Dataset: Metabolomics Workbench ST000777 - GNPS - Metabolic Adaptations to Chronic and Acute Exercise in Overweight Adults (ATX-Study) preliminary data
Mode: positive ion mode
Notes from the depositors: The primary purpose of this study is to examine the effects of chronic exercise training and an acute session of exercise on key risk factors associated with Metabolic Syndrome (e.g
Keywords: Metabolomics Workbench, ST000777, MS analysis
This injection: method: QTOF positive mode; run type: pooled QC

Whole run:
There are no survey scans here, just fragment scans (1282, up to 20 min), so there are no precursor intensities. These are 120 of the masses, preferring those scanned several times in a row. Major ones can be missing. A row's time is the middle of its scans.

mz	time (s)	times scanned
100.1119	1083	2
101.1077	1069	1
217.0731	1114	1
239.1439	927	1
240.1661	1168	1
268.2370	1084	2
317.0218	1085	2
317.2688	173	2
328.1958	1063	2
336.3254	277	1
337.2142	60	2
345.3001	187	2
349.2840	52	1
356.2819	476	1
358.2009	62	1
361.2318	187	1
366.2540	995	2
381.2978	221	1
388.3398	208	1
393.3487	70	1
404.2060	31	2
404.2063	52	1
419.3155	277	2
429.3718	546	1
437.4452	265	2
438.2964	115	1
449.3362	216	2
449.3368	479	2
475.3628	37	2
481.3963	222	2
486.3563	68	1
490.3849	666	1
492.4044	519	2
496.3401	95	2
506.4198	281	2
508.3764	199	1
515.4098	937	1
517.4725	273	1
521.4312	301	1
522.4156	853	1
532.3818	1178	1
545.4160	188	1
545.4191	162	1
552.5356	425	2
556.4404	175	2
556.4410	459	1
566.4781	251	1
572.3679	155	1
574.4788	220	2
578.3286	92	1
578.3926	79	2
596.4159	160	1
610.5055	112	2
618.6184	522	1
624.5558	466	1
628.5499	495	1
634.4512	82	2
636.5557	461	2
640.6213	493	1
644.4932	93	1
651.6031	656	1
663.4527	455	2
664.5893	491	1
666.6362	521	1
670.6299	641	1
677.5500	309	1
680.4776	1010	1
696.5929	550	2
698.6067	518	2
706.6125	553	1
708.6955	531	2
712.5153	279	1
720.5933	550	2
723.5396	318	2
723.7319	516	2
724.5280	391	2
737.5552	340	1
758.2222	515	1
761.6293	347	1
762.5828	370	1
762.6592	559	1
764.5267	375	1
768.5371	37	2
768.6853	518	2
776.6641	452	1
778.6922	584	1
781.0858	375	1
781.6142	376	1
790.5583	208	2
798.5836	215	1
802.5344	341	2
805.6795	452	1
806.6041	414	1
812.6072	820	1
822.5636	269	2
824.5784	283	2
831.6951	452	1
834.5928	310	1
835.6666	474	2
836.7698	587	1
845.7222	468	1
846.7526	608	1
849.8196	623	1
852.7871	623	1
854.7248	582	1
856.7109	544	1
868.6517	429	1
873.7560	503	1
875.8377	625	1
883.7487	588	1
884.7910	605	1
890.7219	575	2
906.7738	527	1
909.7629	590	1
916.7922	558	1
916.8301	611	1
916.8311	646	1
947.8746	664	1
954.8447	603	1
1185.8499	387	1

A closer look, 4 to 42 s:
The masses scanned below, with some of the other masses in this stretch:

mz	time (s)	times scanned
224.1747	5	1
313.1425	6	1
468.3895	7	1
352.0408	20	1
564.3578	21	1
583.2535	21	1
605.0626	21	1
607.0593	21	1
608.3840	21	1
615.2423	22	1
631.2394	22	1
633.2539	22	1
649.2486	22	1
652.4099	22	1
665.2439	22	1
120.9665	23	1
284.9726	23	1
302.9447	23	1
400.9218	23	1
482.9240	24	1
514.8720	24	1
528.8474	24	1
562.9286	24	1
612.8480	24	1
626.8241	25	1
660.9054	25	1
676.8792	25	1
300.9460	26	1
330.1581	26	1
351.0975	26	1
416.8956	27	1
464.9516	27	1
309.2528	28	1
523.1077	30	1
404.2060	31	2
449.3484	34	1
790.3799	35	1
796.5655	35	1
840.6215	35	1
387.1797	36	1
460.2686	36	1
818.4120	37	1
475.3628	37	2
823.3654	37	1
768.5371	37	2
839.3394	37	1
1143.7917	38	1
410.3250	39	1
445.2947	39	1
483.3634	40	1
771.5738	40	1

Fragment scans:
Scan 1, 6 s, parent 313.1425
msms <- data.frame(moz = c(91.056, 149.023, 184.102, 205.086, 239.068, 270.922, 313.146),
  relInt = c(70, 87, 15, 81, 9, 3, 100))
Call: Assigned ions: 205.086 C12H13O3+, 149.023 C8H5O3+, 91.056 C7H7+. [M+H]+ of C19H20O4; probably Benzyl butyl phthalate, CCCCOC(=O)c1ccccc1C(=O)OCc1ccccc1 or a near isomer.
Chance of each structure for C19H20O4 [M+H]+:
- 45% Benzyl butyl phthalate, CCCCOC(=O)c1ccccc1C(=O)OCc1ccccc1
- 55% none of these

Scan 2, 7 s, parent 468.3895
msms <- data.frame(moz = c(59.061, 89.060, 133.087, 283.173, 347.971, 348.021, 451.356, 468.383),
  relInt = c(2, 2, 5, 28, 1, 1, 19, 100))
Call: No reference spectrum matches. Formula: undetermined. Low-mass fragments fit 89.060 C4H9O2+, 59.061 C2H7N2+.

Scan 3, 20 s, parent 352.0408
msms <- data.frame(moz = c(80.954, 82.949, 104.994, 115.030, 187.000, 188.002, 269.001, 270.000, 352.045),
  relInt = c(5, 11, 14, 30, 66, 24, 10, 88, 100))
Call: [M+H]+ of C14H13N3O4S2, probably Meloxicam, Cc1cnc(NC(=O)C2=C(O)c3ccccc3S(=O)(=O)N2C)s1.
Chance of each structure for C14H13N3O4S2 [M+H]+:
- 85% Meloxicam, Cc1cnc(NC(=O)C2=C(O)c3ccccc3S(=O)(=O)N2C)s1
- 15% none of these

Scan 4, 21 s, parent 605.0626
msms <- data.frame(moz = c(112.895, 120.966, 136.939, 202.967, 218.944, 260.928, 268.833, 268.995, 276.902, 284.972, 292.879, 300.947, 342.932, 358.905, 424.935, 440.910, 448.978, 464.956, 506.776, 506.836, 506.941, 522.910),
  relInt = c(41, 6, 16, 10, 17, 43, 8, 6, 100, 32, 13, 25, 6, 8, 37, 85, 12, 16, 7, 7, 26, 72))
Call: Reads as inorganic or metal-containing ion.

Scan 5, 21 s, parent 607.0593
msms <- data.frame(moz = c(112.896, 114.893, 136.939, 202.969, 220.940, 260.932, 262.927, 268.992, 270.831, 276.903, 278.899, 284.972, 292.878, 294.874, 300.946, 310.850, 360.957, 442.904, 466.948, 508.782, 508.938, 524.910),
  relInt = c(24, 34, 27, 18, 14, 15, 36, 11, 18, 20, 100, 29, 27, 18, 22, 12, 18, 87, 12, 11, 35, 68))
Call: Reads as inorganic or metal-containing ion.

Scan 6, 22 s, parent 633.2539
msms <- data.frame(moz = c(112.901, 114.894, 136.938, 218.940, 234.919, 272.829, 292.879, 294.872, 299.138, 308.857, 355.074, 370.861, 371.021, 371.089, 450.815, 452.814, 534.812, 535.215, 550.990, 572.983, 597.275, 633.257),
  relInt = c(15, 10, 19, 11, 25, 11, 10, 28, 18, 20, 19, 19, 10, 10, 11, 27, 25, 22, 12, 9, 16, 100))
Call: Tentative composition C33H37N4O9+. This spectrum alone may not be enough to confirm it.

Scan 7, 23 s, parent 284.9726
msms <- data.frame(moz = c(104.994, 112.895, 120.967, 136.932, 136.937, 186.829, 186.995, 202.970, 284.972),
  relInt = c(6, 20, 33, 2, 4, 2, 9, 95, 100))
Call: Reads as inorganic or metal-containing ion.

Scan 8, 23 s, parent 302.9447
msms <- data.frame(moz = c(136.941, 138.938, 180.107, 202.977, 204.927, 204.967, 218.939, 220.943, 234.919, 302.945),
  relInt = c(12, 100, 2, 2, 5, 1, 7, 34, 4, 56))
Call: Reads as inorganic or metal-containing ion.

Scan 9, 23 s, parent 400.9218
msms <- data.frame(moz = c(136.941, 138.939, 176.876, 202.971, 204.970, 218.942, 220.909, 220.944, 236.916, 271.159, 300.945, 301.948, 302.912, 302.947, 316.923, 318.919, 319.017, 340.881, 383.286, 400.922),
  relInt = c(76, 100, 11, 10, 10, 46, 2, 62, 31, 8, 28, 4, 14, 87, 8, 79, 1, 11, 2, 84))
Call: Reads as inorganic or metal-containing ion.

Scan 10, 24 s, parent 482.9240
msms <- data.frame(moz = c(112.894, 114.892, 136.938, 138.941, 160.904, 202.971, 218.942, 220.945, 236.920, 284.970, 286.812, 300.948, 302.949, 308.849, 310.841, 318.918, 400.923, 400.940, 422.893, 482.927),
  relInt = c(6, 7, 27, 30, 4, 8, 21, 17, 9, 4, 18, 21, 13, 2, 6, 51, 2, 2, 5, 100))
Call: Reads as inorganic or metal-containing ion.

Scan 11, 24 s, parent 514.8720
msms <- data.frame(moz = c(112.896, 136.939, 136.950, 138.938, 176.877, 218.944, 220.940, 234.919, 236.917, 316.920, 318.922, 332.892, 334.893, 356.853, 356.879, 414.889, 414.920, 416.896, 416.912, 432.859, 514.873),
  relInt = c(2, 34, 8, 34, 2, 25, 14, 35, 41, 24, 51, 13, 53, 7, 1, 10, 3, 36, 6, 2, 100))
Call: Reads as inorganic or metal-containing ion.

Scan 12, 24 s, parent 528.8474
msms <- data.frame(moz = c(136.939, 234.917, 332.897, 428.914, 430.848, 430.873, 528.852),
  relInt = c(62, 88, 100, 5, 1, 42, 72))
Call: Reads as inorganic or metal-containing ion.

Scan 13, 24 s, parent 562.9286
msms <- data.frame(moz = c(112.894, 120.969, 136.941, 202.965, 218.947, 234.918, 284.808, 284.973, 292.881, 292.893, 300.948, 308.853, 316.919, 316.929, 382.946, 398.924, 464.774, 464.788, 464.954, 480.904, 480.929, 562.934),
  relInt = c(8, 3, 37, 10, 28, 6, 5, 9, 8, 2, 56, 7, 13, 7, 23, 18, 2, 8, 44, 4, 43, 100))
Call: Reads as inorganic or metal-containing ion.

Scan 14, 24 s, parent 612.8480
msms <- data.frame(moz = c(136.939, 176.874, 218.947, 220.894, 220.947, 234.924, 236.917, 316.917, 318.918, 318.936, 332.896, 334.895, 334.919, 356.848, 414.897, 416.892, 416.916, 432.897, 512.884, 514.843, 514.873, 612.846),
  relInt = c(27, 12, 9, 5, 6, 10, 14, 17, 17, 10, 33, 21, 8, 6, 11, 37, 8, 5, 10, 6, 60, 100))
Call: Reads as inorganic or metal-containing ion.

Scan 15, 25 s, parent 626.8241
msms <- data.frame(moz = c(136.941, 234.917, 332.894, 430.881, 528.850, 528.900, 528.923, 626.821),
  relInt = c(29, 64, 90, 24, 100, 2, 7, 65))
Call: Reads as inorganic or metal-containing ion.

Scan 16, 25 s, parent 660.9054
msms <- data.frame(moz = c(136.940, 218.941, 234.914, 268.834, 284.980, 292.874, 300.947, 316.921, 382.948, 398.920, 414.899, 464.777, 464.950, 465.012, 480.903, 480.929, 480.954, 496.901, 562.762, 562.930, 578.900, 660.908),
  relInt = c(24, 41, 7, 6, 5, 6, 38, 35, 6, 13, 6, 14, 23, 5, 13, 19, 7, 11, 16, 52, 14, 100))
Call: Reads as inorganic or metal-containing ion.

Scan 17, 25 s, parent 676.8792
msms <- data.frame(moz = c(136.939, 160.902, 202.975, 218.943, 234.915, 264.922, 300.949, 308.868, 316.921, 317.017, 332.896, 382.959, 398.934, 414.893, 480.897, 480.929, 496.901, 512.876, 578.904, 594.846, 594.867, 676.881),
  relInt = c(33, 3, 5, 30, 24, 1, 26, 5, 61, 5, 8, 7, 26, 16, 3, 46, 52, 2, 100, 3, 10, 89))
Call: Reads as inorganic or metal-containing ion.

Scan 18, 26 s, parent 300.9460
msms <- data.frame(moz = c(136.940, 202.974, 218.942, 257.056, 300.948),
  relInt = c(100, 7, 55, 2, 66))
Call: Reads as inorganic or metal-containing ion.

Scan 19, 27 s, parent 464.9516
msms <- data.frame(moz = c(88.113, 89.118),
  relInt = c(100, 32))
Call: Reads as inorganic or metal-containing ion. A better scan would help confirm this.

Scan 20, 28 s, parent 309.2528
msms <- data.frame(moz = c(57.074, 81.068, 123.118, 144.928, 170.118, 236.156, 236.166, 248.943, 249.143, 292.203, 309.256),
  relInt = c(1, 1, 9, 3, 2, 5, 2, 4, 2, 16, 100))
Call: Tentative composition C18H33N2O2+. A better scan would help confirm this.

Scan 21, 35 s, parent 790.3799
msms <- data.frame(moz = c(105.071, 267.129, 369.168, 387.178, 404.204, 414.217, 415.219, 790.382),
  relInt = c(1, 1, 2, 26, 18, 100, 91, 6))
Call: C44H56NO12+; most likely C22H26O6 as [2M+NH4]+. No structure assigned. This ion alone may not settle the call.

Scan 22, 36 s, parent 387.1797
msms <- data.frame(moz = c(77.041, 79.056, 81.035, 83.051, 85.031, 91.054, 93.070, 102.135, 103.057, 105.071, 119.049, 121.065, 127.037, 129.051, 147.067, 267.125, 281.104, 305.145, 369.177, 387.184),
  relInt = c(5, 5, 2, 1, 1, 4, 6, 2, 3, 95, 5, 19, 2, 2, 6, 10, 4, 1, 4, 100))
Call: Elutes with scan 21, and together they fit one molecule, C22H26O6, as [2M+NH4]+ there and [M+H]+ here. The ion is then C22H27O6+.
Chance of each structure for C22H26O6 [M+H]+:
- 51% Cc1ccc(C2OC3COC(c4ccc(C)cc4)OC3C(C(O)CO)O2)cc1
- 5% Cc1ccc(C2OCC(C3OC(c4ccc(C)cc4)OC3C(O)CO)O2)cc1
- 4% Cc1ccc(C2OCC(C(O)C(O)C3COC(c4ccc(C)cc4)O3)O2)cc1
- 40% none of these

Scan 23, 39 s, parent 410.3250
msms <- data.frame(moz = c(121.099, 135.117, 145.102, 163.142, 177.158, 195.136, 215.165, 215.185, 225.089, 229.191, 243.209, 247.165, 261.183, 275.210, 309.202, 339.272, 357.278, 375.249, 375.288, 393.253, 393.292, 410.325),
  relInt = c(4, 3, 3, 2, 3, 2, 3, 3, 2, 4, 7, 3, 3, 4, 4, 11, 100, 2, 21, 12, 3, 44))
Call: Tentative composition C24H44NO4+. A better scan would help confirm this.

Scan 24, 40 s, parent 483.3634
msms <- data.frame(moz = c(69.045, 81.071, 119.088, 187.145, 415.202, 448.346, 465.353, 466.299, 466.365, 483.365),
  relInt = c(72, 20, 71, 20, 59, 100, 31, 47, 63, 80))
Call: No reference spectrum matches. Formula: undetermined. Low-mass fragments fit 81.071 C6H9+, 69.045 C3H5N2+.

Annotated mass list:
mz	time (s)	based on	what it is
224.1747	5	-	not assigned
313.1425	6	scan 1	likely Benzyl butyl phthalate or an isomer, C19H20O4 [M+H]+, usually a lab contaminant
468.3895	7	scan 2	not assigned
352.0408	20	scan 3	likely Meloxicam, C14H13N3O4S2 [M+H]+
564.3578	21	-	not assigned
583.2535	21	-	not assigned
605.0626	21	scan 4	probably an inorganic or metal-containing ion
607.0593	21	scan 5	probably an inorganic or metal-containing ion
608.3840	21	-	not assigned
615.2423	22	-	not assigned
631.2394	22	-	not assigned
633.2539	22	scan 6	tentatively C33H37N4O9+
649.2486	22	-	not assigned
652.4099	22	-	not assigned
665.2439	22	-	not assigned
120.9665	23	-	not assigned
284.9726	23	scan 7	probably an inorganic or metal-containing ion
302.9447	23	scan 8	probably an inorganic or metal-containing ion
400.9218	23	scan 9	probably an inorganic or metal-containing ion
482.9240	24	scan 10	probably an inorganic or metal-containing ion
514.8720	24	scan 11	probably an inorganic or metal-containing ion
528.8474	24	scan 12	probably an inorganic or metal-containing ion
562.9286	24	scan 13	probably an inorganic or metal-containing ion
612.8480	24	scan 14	probably an inorganic or metal-containing ion
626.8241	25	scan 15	probably an inorganic or metal-containing ion
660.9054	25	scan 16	probably an inorganic or metal-containing ion
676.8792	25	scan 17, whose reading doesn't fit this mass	not assigned
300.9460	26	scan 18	probably an inorganic or metal-containing ion
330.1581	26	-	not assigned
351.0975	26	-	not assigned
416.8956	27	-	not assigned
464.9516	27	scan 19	probably an inorganic or metal-containing ion
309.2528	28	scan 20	tentatively C18H33N2O2+
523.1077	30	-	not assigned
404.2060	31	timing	probably [M+NH4]+ of the molecule that gives 387.1797 (C22H26O6)
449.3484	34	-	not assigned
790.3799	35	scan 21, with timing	probably [2M+NH4]+ of the molecule that gives 387.1797 (C22H26O6)
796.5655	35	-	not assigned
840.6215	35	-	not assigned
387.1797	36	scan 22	probably C22H26O6 [M+H]+
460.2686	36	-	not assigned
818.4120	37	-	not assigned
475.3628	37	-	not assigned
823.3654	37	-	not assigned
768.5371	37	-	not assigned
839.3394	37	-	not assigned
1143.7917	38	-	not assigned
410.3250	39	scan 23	tentatively C24H44NO4+
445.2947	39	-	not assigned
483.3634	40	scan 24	not assigned
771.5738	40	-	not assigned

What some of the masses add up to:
- At 36 s, 3 masses probably come from one molecule, C22H26O6: 387.1797 [M+H]+, 404.2060 [M+NH4]+ and 790.3799 [2M+NH4]+.